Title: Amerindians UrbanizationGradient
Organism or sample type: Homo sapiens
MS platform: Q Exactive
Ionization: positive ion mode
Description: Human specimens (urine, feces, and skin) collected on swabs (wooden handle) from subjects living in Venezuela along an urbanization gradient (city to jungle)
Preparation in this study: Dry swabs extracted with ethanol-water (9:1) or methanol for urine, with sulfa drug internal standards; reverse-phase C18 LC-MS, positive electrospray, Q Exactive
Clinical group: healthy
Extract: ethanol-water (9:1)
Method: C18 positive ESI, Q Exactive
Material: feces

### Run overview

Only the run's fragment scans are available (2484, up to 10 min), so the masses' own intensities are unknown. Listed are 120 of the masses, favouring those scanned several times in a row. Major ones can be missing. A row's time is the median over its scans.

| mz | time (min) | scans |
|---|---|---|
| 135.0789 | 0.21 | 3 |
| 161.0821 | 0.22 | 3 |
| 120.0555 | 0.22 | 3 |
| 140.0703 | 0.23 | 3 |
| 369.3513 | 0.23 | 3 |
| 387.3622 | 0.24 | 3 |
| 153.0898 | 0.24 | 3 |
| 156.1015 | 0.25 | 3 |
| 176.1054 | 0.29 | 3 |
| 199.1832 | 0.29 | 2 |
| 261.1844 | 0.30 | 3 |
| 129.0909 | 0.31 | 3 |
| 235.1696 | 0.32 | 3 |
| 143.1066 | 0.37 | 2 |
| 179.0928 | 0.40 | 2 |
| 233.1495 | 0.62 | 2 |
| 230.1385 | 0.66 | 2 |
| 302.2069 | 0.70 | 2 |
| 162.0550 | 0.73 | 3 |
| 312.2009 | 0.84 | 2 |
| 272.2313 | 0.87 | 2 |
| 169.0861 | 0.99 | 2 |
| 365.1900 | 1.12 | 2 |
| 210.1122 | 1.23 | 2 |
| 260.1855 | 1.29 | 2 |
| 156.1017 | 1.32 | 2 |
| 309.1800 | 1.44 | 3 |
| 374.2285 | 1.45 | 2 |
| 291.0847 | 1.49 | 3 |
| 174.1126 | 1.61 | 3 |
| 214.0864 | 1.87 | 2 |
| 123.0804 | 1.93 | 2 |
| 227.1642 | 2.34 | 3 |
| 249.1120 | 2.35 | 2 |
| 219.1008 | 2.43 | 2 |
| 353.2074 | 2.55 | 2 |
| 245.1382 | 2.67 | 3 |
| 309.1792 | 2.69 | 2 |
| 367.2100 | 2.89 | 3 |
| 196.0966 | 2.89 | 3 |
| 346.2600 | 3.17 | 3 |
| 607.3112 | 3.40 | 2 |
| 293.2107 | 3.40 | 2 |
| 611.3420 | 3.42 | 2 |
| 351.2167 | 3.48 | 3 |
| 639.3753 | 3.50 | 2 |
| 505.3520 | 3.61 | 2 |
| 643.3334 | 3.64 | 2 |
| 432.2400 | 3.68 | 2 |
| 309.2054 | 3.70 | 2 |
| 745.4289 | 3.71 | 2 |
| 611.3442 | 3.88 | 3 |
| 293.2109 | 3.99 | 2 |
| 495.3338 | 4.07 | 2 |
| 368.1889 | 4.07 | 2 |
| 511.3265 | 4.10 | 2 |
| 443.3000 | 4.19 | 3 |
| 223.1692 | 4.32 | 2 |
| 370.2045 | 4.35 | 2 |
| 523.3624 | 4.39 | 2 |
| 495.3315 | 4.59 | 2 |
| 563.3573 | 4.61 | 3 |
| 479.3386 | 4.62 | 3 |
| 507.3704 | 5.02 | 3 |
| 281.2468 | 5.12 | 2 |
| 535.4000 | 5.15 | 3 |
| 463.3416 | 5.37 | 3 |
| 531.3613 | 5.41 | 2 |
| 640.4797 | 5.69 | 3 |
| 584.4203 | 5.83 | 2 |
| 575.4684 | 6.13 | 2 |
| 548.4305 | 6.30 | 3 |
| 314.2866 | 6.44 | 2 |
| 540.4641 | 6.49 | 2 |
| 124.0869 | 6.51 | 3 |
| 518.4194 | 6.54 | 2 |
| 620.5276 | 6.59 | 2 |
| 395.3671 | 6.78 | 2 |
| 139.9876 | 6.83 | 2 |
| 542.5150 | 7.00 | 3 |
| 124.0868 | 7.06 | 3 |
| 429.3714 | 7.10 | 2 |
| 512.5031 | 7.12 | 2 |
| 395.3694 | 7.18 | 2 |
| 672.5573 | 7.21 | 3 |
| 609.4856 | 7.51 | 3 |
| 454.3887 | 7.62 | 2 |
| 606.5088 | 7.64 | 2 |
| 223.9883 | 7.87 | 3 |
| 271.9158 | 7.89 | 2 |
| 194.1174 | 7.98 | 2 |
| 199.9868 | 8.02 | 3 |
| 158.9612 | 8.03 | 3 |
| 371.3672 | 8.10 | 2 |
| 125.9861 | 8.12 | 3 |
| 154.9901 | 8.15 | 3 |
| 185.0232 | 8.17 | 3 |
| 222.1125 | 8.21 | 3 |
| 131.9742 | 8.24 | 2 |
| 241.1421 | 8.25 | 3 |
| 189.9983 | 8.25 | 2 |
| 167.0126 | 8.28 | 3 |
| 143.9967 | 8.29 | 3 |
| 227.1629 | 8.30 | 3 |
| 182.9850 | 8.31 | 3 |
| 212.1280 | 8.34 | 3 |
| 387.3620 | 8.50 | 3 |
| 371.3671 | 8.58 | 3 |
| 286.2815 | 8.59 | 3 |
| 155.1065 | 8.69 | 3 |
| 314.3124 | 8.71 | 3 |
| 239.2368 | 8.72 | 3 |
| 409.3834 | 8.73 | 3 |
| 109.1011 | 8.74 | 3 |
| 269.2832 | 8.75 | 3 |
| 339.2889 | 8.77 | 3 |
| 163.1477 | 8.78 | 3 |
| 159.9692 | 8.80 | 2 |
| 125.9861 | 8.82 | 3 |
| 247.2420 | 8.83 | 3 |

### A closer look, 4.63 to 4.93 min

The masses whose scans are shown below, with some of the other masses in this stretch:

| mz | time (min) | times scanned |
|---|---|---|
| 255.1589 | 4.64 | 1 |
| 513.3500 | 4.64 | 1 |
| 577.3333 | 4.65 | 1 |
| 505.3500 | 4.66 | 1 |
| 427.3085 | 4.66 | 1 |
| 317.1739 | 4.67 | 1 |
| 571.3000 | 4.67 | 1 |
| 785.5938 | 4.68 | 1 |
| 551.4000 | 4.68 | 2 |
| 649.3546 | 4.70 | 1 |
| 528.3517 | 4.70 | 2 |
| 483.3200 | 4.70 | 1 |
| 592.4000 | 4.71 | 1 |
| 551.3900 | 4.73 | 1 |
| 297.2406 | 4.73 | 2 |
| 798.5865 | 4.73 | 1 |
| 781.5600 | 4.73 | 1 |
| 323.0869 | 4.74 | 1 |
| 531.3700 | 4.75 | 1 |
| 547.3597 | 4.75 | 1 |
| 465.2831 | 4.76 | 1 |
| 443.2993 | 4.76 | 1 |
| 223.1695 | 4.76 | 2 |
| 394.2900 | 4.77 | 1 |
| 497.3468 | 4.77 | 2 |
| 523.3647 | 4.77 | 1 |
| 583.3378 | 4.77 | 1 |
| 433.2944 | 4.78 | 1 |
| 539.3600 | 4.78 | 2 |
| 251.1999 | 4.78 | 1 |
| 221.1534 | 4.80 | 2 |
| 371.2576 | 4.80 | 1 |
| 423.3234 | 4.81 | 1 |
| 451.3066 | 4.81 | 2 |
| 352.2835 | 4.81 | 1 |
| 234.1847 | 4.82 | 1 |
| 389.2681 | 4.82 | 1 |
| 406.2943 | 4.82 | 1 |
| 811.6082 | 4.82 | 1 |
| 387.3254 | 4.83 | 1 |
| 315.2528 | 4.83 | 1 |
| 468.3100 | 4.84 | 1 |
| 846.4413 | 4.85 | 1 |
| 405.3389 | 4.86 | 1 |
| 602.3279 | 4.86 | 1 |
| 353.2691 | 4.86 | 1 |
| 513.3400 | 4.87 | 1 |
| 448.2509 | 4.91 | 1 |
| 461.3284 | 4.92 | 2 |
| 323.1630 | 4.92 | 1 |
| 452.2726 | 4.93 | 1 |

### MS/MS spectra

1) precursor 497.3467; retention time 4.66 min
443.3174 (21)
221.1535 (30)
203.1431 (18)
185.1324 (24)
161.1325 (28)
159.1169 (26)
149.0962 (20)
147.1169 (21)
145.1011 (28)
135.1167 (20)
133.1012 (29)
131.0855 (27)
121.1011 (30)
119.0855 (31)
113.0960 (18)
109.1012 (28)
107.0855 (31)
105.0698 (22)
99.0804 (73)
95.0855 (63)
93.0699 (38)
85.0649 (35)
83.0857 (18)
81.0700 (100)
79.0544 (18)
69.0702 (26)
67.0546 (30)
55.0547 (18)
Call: Level 4: C28H48O7 | [M+H]+.
Assigned peaks: 55.0547 = C4H7+; 67.0546 = C5H7+; 69.0702 = C5H9+; 79.0544 = C6H7+; 81.0700 = C6H9+; 83.0857 = C6H11+; 85.0649 = C5H9O+; 93.0699 = C7H9+; 95.0855 = C7H11+; 99.0804 = C6H11O+; 105.0698 = C8H9+; 107.0855 = C8H11+; 109.1012 = C8H13+; 113.0960 = C7H13O+; 119.0855 = C9H11+; 131.0855 = C10H11+; 145.1011 = C11H13+; 147.1169 = C11H15+; 149.0962 = C10H13O+; 159.1169 = C12H15+; 161.1325 = C12H17+; 185.1324 = C14H17+; 203.1431 = C14H19O+; 221.1535 = C14H21O2+; 443.3174 = C28H43O4+

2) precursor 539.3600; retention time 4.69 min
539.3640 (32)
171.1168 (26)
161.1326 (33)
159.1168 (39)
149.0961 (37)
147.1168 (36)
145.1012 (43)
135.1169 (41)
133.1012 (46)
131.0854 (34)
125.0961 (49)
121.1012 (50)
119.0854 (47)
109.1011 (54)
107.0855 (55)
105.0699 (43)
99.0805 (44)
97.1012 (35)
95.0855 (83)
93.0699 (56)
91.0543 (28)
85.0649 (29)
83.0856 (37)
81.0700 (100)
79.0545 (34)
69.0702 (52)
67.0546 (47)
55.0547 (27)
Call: Ion formula probably C30H51O8+. Another ion of the same compound would help confirm this.
Assigned peaks: 55.0547 = C4H7+; 67.0546 = C5H7+; 69.0702 = C5H9+; 79.0545 = C6H7+; 81.0700 = C6H9+; 83.0856 = C6H11+; 85.0649 = C5H9O+; 91.0543 = C7H7+; 93.0699 = C7H9+; 95.0855 = C7H11+; 97.1012 = C7H13+; 99.0805 = C6H11O+; 105.0699 = C8H9+; 107.0855 = C8H11+; 109.1011 = C8H13+; 119.0854 = C9H11+; 125.0961 = C8H13O+; 131.0854 = C10H11+; 145.1012 = C11H13+; 147.1168 = C11H15+; 149.0961 = C10H13O+; 159.1168 = C12H15+; 161.1326 = C12H17+; 171.1168 = C13H15+; 539.3640 = C30H51O8+ (precursor)

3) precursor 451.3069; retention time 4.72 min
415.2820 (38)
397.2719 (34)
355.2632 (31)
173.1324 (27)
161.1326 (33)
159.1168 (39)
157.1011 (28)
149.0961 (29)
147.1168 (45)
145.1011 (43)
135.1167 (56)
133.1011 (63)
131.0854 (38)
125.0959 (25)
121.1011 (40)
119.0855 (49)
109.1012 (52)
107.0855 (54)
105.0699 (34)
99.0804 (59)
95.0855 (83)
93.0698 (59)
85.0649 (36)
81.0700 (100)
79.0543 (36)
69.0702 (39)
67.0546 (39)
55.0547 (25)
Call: Ion C26H43O6+, likely [M+H]+ of C26H42O6; structure open.
Assigned peaks: 55.0547 = C4H7+; 67.0546 = C5H7+; 69.0702 = C5H9+; 79.0543 = C6H7+; 81.0700 = C6H9+; 85.0649 = C5H9O+; 93.0698 = C7H9+; 95.0855 = C7H11+; 99.0804 = C6H11O+; 105.0699 = C8H9+; 107.0855 = C8H11+; 109.1012 = C8H13+; 119.0855 = C9H11+; 125.0959 = C8H13O+; 131.0854 = C10H11+; 145.1011 = C11H13+; 147.1168 = C11H15+; 149.0961 = C10H13O+; 157.1011 = C12H13+; 159.1168 = C12H15+; 161.1326 = C12H17+; 173.1324 = C13H17+; 355.2632 = C24H35O2+; 397.2719 = C26H37O3+; 415.2820 = C26H39O4+

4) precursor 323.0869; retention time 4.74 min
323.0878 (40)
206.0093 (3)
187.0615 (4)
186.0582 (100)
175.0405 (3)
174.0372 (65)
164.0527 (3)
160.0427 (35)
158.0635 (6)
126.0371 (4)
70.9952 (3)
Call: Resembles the [M+H]+ spectrum of Pyochelin Methyl Ester (COC(=O)C1CSC(C2CSC(c3ccccc3O)=N2)N1C, m/z 339.0832); the precursor differs by -O. (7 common, 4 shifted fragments) Formula C15H18N2O2S2, [M+H]+. Reads as one oxygen fewer (a deoxy form). The formula is firmer than the structure.
Assigned peaks: 70.9952 = C3H3S+; 126.0371 = C6H8NS+; 158.0635 = C7H12NOS+; 160.0427 = C6H10NO2S+; 164.0527 = C9H10NS+; 174.0372 = C10H8NS+; 186.0582 = C8H12NO2S+; 206.0093 = C10H8NS2+; 323.0878 = C15H19N2O2S2+ (precursor)

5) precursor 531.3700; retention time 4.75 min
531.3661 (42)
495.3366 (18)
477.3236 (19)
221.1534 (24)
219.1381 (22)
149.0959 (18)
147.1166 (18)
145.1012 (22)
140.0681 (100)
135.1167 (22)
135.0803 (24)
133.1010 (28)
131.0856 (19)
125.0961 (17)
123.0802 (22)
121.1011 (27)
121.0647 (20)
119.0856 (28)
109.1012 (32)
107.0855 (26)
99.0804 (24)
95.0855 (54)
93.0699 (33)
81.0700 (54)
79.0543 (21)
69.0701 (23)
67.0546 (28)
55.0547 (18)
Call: Ion formula probably C32H51O6+. A better scan would help confirm this.
Assigned peaks: 55.0547 = C4H7+; 67.0546 = C5H7+; 69.0701 = C5H9+; 79.0543 = C6H7+; 81.0700 = C6H9+; 93.0699 = C7H9+; 95.0855 = C7H11+; 99.0804 = C6H11O+; 107.0855 = C8H11+; 109.1012 = C8H13+; 119.0856 = C9H11+; 121.0647 = C8H9O+; 123.0802 = C8H11O+; 125.0961 = C8H13O+; 131.0856 = C10H11+; 135.0803 = C9H11O+; 145.1012 = C11H13+; 147.1166 = C11H15+; 149.0959 = C10H13O+; 219.1381 = C14H19O2+; 221.1534 = C14H21O2+; 477.3236 = C28H45O6+; 531.3661 = C32H51O6+ (precursor)

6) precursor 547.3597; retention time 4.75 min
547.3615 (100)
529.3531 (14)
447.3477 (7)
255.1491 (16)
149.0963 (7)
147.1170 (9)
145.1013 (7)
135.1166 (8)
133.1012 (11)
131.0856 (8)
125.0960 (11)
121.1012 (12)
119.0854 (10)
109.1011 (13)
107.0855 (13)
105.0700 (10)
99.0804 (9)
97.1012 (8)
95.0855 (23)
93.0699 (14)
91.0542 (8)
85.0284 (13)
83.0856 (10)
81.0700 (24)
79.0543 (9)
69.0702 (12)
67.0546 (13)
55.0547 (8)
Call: Fragments with one fitting formula: 147.1170 C11H15+, 145.1013 C11H13+, 131.0856 C10H11+, 119.0854 C9H11+, 109.1011 C8H13+, 107.0855 C8H11+, 105.0700 C8H9+, 97.1012 C7H13+, 95.0855 C7H11+, 93.0699 C7H9+, 91.0542 C7H7+, 85.0284 C4H5O2+, 83.0856 C6H11+, 81.0700 C6H9+, 79.0543 C6H7+, 69.0702 C5H9+, 67.0546 C5H7+, 55.0547 C4H7+. Commonly read as 91.0542 (benzyl or tropylium), though other structures fit. Ranked ion formulas (unconfirmed): C27H51N2O9+ 0.08.

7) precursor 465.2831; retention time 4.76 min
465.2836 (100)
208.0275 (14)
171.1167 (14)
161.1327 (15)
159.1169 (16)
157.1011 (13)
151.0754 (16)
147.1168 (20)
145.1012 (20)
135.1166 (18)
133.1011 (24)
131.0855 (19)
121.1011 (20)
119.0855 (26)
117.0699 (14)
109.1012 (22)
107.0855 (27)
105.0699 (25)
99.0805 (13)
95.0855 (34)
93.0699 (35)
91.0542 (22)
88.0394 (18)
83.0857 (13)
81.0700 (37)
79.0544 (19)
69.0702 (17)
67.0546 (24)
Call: Ion formula probably C26H41O7+. The call may need more than this one scan.
Assigned peaks: 67.0546 = C5H7+; 69.0702 = C5H9+; 79.0544 = C6H7+; 81.0700 = C6H9+; 83.0857 = C6H11+; 91.0542 = C7H7+; 93.0699 = C7H9+; 95.0855 = C7H11+; 99.0805 = C6H11O+; 105.0699 = C8H9+; 107.0855 = C8H11+; 109.1012 = C8H13+; 117.0699 = C9H9+; 119.0855 = C9H11+; 131.0855 = C10H11+; 145.1012 = C11H13+; 147.1168 = C11H15+; 151.0754 = C9H11O2+; 157.1011 = C12H13+; 159.1169 = C12H15+; 161.1327 = C12H17+; 171.1167 = C13H15+; 465.2836 = C26H41O7+ (precursor)

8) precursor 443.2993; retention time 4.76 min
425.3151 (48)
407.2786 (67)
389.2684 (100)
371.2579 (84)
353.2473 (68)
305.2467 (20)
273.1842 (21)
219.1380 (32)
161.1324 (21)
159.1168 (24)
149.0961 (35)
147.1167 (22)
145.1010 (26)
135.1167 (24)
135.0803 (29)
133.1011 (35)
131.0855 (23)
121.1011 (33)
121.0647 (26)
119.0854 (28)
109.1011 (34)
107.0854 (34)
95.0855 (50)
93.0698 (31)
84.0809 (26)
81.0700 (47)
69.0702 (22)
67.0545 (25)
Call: Losses from the precursor: 2 H2O to 407.2786, 3 H2O to 389.2684. Fragments with one fitting formula: 161.1324 C12H17+, 159.1168 C12H15+, 147.1167 C11H15+, 145.1010 C11H13+, 131.0855 C10H11+, 119.0854 C9H11+, 109.1011 C8H13+, 107.0854 C8H11+, 95.0855 C7H11+, 93.0698 C7H9+, 84.0809 C5H10N+, 81.0700 C6H9+, 69.0702 C5H9+, 67.0545 C5H7+. Commonly read as 84.0809 (lysine or pipecolate immonium), though other structures fit.

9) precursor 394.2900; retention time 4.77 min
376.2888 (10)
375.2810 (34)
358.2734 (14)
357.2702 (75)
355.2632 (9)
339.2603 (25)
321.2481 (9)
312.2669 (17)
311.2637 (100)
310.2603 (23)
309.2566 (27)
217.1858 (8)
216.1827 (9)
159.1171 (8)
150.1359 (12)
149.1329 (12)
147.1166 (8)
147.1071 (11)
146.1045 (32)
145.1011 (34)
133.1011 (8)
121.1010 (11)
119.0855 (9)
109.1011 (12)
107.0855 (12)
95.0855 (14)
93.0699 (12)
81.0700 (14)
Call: Fragments with one fitting formula: 159.1171 C12H15+, 149.1329 C11H17+, 147.1166 C11H15+, 145.1011 C11H13+, 119.0855 C9H11+, 109.1011 C8H13+, 107.0855 C8H11+, 95.0855 C7H11+, 93.0699 C7H9+, 81.0700 C6H9+.

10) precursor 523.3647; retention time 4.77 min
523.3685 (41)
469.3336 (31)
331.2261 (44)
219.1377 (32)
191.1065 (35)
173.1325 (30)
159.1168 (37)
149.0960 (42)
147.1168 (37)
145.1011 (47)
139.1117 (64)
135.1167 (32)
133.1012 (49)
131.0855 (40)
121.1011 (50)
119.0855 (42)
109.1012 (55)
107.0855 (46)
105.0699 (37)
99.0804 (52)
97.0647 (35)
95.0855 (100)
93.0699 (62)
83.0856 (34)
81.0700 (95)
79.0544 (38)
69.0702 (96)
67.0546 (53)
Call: Ion formula probably C30H51O7+. Another ion of the same compound would help confirm this.
Assigned peaks: 67.0546 = C5H7+; 69.0702 = C5H9+; 79.0544 = C6H7+; 81.0700 = C6H9+; 83.0856 = C6H11+; 93.0699 = C7H9+; 95.0855 = C7H11+; 97.0647 = C6H9O+; 99.0804 = C6H11O+; 105.0699 = C8H9+; 107.0855 = C8H11+; 109.1012 = C8H13+; 119.0855 = C9H11+; 131.0855 = C10H11+; 139.1117 = C9H15O+; 145.1011 = C11H13+; 147.1168 = C11H15+; 149.0960 = C10H13O+; 159.1168 = C12H15+; 173.1325 = C13H17+; 191.1065 = C12H15O2+; 219.1377 = C14H19O2+; 331.2261 = C21H31O3+; 469.3336 = C30H45O4+; 523.3685 = C30H51O7+ (precursor)

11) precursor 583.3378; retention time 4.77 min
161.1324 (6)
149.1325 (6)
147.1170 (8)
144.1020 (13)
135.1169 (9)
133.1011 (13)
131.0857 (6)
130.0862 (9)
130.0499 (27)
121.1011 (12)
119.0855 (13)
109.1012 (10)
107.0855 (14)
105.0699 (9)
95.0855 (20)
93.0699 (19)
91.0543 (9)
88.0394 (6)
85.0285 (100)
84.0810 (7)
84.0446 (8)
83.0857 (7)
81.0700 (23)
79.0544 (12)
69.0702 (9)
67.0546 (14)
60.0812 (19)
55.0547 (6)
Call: Fragments with one fitting formula: 161.1324 C12H17+, 149.1325 C11H17+, 147.1170 C11H15+, 131.0857 C10H11+, 130.0499 C5H8NO3+, 119.0855 C9H11+, 109.1012 C8H13+, 107.0855 C8H11+, 105.0699 C8H9+, 95.0855 C7H11+, 93.0699 C7H9+, 91.0543 C7H7+, 88.0394 C3H6NO2+, 85.0285 C4H5O2+, 84.0810 C5H10N+, 84.0446 C4H6NO+, 83.0857 C6H11+, 81.0700 C6H9+, 79.0544 C6H7+, 69.0702 C5H9+, 67.0546 C5H7+, 60.0812 C3H10N+, 55.0547 C4H7+. Commonly read as 85.0285 (the acylcarnitine marker), though other structures fit.

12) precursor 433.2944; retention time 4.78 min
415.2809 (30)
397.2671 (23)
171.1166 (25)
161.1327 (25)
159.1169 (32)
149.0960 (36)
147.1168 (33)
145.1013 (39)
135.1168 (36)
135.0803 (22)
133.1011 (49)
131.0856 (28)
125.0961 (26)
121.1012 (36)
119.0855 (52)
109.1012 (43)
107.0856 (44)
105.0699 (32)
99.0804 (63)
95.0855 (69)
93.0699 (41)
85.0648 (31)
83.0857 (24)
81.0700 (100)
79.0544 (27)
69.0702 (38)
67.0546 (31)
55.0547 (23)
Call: Composition C26H41O5+; not identified further.
Assigned peaks: 55.0547 = C4H7+; 67.0546 = C5H7+; 69.0702 = C5H9+; 79.0544 = C6H7+; 81.0700 = C6H9+; 83.0857 = C6H11+; 85.0648 = C5H9O+; 93.0699 = C7H9+; 95.0855 = C7H11+; 99.0804 = C6H11O+; 105.0699 = C8H9+; 107.0856 = C8H11+; 109.1012 = C8H13+; 119.0855 = C9H11+; 125.0961 = C8H13O+; 131.0856 = C10H11+; 135.0803 = C9H11O+; 145.1013 = C11H13+; 147.1168 = C11H15+; 149.0960 = C10H13O+; 159.1169 = C12H15+; 161.1327 = C12H17+; 171.1166 = C13H15+

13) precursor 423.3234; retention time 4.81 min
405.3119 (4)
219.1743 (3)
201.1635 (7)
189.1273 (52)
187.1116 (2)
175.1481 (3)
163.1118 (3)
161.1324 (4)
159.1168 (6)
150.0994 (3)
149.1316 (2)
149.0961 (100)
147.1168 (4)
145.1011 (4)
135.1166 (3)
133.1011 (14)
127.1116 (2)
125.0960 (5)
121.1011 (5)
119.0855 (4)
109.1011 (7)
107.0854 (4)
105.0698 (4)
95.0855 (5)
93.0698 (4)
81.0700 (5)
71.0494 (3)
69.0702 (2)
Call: Composition C29H43O2+; not identified further.
Assigned peaks: 81.0700 = C6H9+; 93.0698 = C7H9+; 95.0855 = C7H11+; 109.1011 = C8H13+; 125.0960 = C8H13O+; 149.0961 = C10H13O+; 159.1168 = C12H15+; 189.1273 = C13H17O+; 201.1635 = C15H21+

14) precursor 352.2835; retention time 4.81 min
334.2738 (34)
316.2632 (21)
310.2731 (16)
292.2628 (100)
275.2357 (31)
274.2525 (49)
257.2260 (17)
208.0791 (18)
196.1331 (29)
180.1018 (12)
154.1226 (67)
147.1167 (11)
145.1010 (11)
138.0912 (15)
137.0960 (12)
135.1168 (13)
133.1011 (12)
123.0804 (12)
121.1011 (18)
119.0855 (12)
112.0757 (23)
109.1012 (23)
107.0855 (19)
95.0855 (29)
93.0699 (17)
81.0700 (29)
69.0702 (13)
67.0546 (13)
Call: Composition C21H38NO3+; not identified further.
Assigned peaks: 67.0546 = C5H7+; 69.0702 = C5H9+; 81.0700 = C6H9+; 93.0699 = C7H9+; 95.0855 = C7H11+; 107.0855 = C8H11+; 109.1012 = C8H13+; 112.0757 = C6H10NO+; 119.0855 = C9H11+; 123.0804 = C8H11O+; 137.0960 = C9H13O+; 138.0912 = C8H12NO+; 145.1010 = C11H13+; 147.1167 = C11H15+; 154.1226 = C9H16NO+; 180.1018 = C10H14NO2+; 196.1331 = C11H18NO2+; 257.2260 = C19H29+; 274.2525 = C19H32N+; 275.2357 = C19H31O+; 292.2628 = C19H34NO+; 310.2731 = C19H36NO2+; 316.2632 = C21H34NO+; 334.2738 = C21H36NO2+

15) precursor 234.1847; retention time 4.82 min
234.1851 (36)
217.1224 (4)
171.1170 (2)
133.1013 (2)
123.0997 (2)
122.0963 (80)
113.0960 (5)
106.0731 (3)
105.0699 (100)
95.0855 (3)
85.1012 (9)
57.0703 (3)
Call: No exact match. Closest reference: Phenylethylamide 219.2, CCCCCC(=O)NCCc1ccccc1 ([M+H]+ 220.1696), shifted by +14.0157 (+CH2). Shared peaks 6, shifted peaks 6. That gives C15H23NO ([M+H]+). Likely change: one more CH2 (methylated form or homolog).
Assigned peaks: 95.0855 = C7H11+; 105.0699 = C8H9+; 113.0960 = C7H13O+; 122.0963 = C8H12N+; 234.1851 = C15H24NO+ (precursor)

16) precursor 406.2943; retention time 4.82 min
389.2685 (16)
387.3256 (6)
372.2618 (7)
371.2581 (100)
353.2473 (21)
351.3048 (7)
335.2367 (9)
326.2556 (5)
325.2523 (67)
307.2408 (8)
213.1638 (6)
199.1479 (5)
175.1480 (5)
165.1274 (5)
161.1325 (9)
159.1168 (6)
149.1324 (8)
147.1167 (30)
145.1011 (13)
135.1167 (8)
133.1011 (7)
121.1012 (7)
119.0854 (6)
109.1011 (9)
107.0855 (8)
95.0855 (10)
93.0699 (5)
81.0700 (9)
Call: Ion C24H40NO4+, likely [M+NH4]+ of C24H36O4; structure open.
Chance of each structure for C24H36O4 [M+NH4]+: 3,12-Diketocholanic acid, CC(CCC(=O)O)C1CCC2C3CCC4CC(=O)CCC4(C)C3CC(=O)C12C (45%); 3,7-Diketocholanic acid, CC(CCC(=O)O)C1CCC2C3C(=O)CC4CC(=O)CCC4(C)C3CCC12C (7%); something else (48%)
Assigned peaks: 81.0700 = C6H9+; 93.0699 = C7H9+; 95.0855 = C7H11+; 107.0855 = C8H11+; 109.1011 = C8H13+; 119.0854 = C9H11+; 145.1011 = C11H13+; 147.1167 = C11H15+; 149.1324 = C11H17+; 159.1168 = C12H15+; 161.1325 = C12H17+; 165.1274 = C11H17O+; 175.1480 = C13H19+; 199.1479 = C15H19+; 213.1638 = C16H21+; 307.2408 = C23H31+; 325.2523 = C23H33O+; 335.2367 = C24H31O+; 353.2473 = C24H33O2+; 371.2581 = C24H35O3+; 389.2685 = C24H37O4+

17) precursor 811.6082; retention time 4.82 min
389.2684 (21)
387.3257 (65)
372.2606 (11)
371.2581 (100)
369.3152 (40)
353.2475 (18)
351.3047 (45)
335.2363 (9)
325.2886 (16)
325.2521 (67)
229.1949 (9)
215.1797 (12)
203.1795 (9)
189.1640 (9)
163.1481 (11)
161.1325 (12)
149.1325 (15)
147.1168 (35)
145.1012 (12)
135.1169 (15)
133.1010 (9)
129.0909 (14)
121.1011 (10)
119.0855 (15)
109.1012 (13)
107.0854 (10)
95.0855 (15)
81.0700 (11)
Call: Fragments with one fitting formula: 163.1481 C12H19+, 161.1325 C12H17+, 149.1325 C11H17+, 147.1168 C11H15+, 145.1012 C11H13+, 119.0855 C9H11+, 109.1012 C8H13+, 107.0854 C8H11+, 95.0855 C7H11+, 81.0700 C6H9+.

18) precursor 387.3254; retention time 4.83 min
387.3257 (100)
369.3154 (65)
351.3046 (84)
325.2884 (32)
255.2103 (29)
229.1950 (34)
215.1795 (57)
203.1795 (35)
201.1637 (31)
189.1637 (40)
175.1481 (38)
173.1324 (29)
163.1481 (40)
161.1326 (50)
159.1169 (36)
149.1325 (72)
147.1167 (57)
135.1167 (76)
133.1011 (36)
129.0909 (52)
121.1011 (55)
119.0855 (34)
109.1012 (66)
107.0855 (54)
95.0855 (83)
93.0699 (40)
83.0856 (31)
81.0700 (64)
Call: Composition C26H43O2+; not identified further. Class: Steroids and steroid derivatives.
Assigned peaks: 81.0700 = C6H9+; 83.0856 = C6H11+; 93.0699 = C7H9+; 95.0855 = C7H11+; 107.0855 = C8H11+; 109.1012 = C8H13+; 119.0855 = C9H11+; 129.0909 = C7H13O2+; 147.1167 = C11H15+; 149.1325 = C11H17+; 159.1169 = C12H15+; 161.1326 = C12H17+; 163.1481 = C12H19+; 173.1324 = C13H17+; 175.1481 = C13H19+; 189.1637 = C14H21+; 201.1637 = C15H21+; 203.1795 = C15H23+; 215.1795 = C16H23+; 229.1950 = C17H25+; 255.2103 = C19H27+; 325.2884 = C24H37+; 351.3046 = C26H39+; 369.3154 = C26H41O+; 387.3257 = C26H43O2+ (precursor)

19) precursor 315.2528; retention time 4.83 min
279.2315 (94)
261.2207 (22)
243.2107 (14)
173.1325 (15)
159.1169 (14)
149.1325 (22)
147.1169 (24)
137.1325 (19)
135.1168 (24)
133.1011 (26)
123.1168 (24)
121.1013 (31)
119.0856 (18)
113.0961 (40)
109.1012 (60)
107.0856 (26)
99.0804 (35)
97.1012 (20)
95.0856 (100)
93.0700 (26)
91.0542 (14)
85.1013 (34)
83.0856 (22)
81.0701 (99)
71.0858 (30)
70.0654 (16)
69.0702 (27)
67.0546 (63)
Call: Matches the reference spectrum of FA 18:1;O2: C18H34O4, ion [M+H]+.
Assigned peaks: 67.0546 = C5H7+; 69.0702 = C5H9+; 71.0858 = C5H11+; 81.0701 = C6H9+; 83.0856 = C6H11+; 85.1013 = C6H13+; 91.0542 = C7H7+; 93.0700 = C7H9+; 95.0856 = C7H11+; 97.1012 = C7H13+; 99.0804 = C6H11O+; 107.0856 = C8H11+; 109.1012 = C8H13+; 113.0961 = C7H13O+; 119.0856 = C9H11+; 123.1168 = C9H15+; 137.1325 = C10H17+; 147.1169 = C11H15+; 149.1325 = C11H17+; 173.1325 = C13H17+; 243.2107 = C18H27+; 261.2207 = C18H29O+; 279.2315 = C18H31O2+

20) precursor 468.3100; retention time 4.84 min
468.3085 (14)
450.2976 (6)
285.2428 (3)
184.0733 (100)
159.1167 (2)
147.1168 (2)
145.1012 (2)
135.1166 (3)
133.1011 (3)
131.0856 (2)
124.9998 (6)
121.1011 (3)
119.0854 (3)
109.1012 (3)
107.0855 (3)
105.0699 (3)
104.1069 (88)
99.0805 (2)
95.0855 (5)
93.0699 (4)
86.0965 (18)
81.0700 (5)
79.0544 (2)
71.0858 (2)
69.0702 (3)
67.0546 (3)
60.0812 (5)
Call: lysophosphatidylcholine; LPC 14:0; C22H46NO7P; [M+H]+.
Assigned peaks: 60.0812 = C3H10N+; 81.0700 = C6H9+; 86.0965 = C5H12N+; 95.0855 = C7H11+; 104.1069 = C5H14NO+; 124.9998 = C2H6O4P+; 184.0733 = C5H15NO4P+; 450.2976 = C22H45NO6P+; 468.3085 = C22H47NO7P+ (precursor)

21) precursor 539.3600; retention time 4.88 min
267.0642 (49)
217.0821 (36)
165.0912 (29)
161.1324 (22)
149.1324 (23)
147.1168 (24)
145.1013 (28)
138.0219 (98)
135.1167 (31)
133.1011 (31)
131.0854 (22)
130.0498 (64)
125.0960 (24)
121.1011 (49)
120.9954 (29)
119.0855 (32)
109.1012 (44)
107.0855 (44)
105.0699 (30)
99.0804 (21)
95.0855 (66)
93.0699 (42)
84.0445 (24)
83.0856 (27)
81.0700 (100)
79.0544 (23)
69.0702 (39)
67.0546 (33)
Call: Fragments with one fitting formula: 161.1324 C12H17+, 149.1324 C11H17+, 147.1168 C11H15+, 145.1013 C11H13+, 131.0854 C10H11+, 130.0498 C5H8NO3+, 119.0855 C9H11+, 109.1012 C8H13+, 107.0855 C8H11+, 105.0699 C8H9+, 95.0855 C7H11+, 93.0699 C7H9+, 84.0445 C4H6NO+, 83.0856 C6H11+, 81.0700 C6H9+, 79.0544 C6H7+, 69.0702 C5H9+, 67.0546 C5H7+. Commonly read as 84.0445 (glutamate or glutamine fragment), though other structures fit.

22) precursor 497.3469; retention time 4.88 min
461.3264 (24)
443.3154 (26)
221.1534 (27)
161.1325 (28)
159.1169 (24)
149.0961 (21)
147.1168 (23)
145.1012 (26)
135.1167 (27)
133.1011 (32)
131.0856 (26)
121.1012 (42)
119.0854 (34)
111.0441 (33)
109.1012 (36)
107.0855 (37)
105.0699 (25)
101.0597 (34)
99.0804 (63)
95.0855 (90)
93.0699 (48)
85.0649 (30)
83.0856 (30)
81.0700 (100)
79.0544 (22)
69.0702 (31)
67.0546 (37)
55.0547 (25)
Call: Ion formula probably C28H49O7+. Another ion of the same compound would help confirm this.
Assigned peaks: 55.0547 = C4H7+; 67.0546 = C5H7+; 69.0702 = C5H9+; 79.0544 = C6H7+; 81.0700 = C6H9+; 83.0856 = C6H11+; 85.0649 = C5H9O+; 93.0699 = C7H9+; 95.0855 = C7H11+; 99.0804 = C6H11O+; 101.0597 = C5H9O2+; 105.0699 = C8H9+; 107.0855 = C8H11+; 109.1012 = C8H13+; 111.0441 = C6H7O2+; 119.0854 = C9H11+; 131.0856 = C10H11+; 145.1012 = C11H13+; 147.1168 = C11H15+; 149.0961 = C10H13O+; 159.1169 = C12H15+; 161.1325 = C12H17+; 221.1534 = C14H21O2+; 443.3154 = C28H43O4+; 461.3264 = C28H45O5+

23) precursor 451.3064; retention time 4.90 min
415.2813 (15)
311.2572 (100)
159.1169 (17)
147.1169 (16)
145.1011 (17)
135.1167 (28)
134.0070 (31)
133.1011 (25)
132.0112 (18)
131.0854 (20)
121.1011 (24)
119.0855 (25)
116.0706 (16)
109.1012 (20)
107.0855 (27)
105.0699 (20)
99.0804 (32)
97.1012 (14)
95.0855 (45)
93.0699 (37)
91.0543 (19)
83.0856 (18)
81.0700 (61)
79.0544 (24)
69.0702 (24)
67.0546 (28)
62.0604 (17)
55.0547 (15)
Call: Composition C26H43O6+; not identified further.
Assigned peaks: 55.0547 = C4H7+; 67.0546 = C5H7+; 69.0702 = C5H9+; 79.0544 = C6H7+; 81.0700 = C6H9+; 83.0856 = C6H11+; 91.0543 = C7H7+; 93.0699 = C7H9+; 95.0855 = C7H11+; 97.1012 = C7H13+; 99.0804 = C6H11O+; 105.0699 = C8H9+; 107.0855 = C8H11+; 109.1012 = C8H13+; 119.0855 = C9H11+; 131.0854 = C10H11+; 145.1011 = C11H13+; 147.1169 = C11H15+; 159.1169 = C12H15+; 311.2572 = C19H35O3+; 415.2813 = C26H39O4+

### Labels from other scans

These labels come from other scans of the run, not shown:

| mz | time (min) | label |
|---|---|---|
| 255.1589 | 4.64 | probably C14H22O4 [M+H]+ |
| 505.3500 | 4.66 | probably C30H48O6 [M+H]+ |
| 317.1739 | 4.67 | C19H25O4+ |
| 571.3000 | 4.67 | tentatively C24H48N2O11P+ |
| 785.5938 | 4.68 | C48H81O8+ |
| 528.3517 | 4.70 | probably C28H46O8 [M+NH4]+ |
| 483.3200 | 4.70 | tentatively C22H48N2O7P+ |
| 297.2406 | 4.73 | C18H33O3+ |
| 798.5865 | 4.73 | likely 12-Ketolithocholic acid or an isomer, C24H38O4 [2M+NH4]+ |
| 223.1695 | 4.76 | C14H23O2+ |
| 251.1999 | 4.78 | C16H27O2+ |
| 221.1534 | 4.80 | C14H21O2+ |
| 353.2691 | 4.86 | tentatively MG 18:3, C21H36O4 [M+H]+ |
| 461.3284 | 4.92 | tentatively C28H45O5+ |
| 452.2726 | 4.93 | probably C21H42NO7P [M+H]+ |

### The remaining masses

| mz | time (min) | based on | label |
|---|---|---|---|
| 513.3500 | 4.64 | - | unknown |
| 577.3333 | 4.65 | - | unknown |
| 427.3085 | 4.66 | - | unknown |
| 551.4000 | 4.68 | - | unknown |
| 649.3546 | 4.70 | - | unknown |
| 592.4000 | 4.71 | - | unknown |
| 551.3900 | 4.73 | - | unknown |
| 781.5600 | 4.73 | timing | probably [2M+H]+ of the molecule that gives 798.5865 (likely 12-Ketolithocholic acid or an isomer) |
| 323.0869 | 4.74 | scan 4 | probably C15H18N2O2S2 [M+H]+ |
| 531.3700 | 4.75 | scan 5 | tentatively C32H51O6+ |
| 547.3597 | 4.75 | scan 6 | unknown |
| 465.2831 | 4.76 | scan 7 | tentatively C26H41O7+ |
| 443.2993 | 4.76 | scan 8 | unknown |
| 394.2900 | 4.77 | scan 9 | unknown |
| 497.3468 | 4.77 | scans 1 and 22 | probably C28H48O7 [M+H]+ |
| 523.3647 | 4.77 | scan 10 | tentatively C30H51O7+ |
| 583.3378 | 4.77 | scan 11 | unknown |
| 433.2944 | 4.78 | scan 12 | C26H41O5+ |
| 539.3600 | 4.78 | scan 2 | tentatively C30H51O8+ |
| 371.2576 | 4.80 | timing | probably [M+H-H2O]+ of the molecule that gives 406.2943 (C24H36O4) |
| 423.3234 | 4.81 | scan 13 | C29H43O2+ |
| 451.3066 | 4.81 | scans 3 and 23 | probably C26H42O6 [M+H]+ |
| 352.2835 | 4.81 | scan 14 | C21H38NO3+ |
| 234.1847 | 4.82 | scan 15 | probably C15H23NO [M+H]+ |
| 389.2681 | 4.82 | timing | probably [M+H]+ of the molecule that gives 406.2943 (C24H36O4) |
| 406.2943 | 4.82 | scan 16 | probably C24H36O4 [M+NH4]+ |
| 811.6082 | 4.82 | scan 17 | unknown |
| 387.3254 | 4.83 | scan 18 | C26H43O2+ |
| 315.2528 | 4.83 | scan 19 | putatively FA 18:1;O2, C18H34O4 [M+H]+ |
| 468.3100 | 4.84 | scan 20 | LPC 14:0, C22H46NO7P [M+H]+ |
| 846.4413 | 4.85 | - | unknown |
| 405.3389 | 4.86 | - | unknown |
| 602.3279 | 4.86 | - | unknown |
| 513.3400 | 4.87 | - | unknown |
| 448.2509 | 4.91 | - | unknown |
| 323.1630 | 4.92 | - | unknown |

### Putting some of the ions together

- At 4.73 min, 2 masses probably come from one molecule, likely 12-Ketolithocholic acid or an isomer (C24H38O4): 798.5865 [2M+NH4]+ and 781.5600 [2M+H]+.
- At 4.82 min, 3 masses probably come from one molecule, C24H36O4: 406.2943 [M+NH4]+, 389.2681 [M+H]+ and 371.2576 [M+H-H2O]+.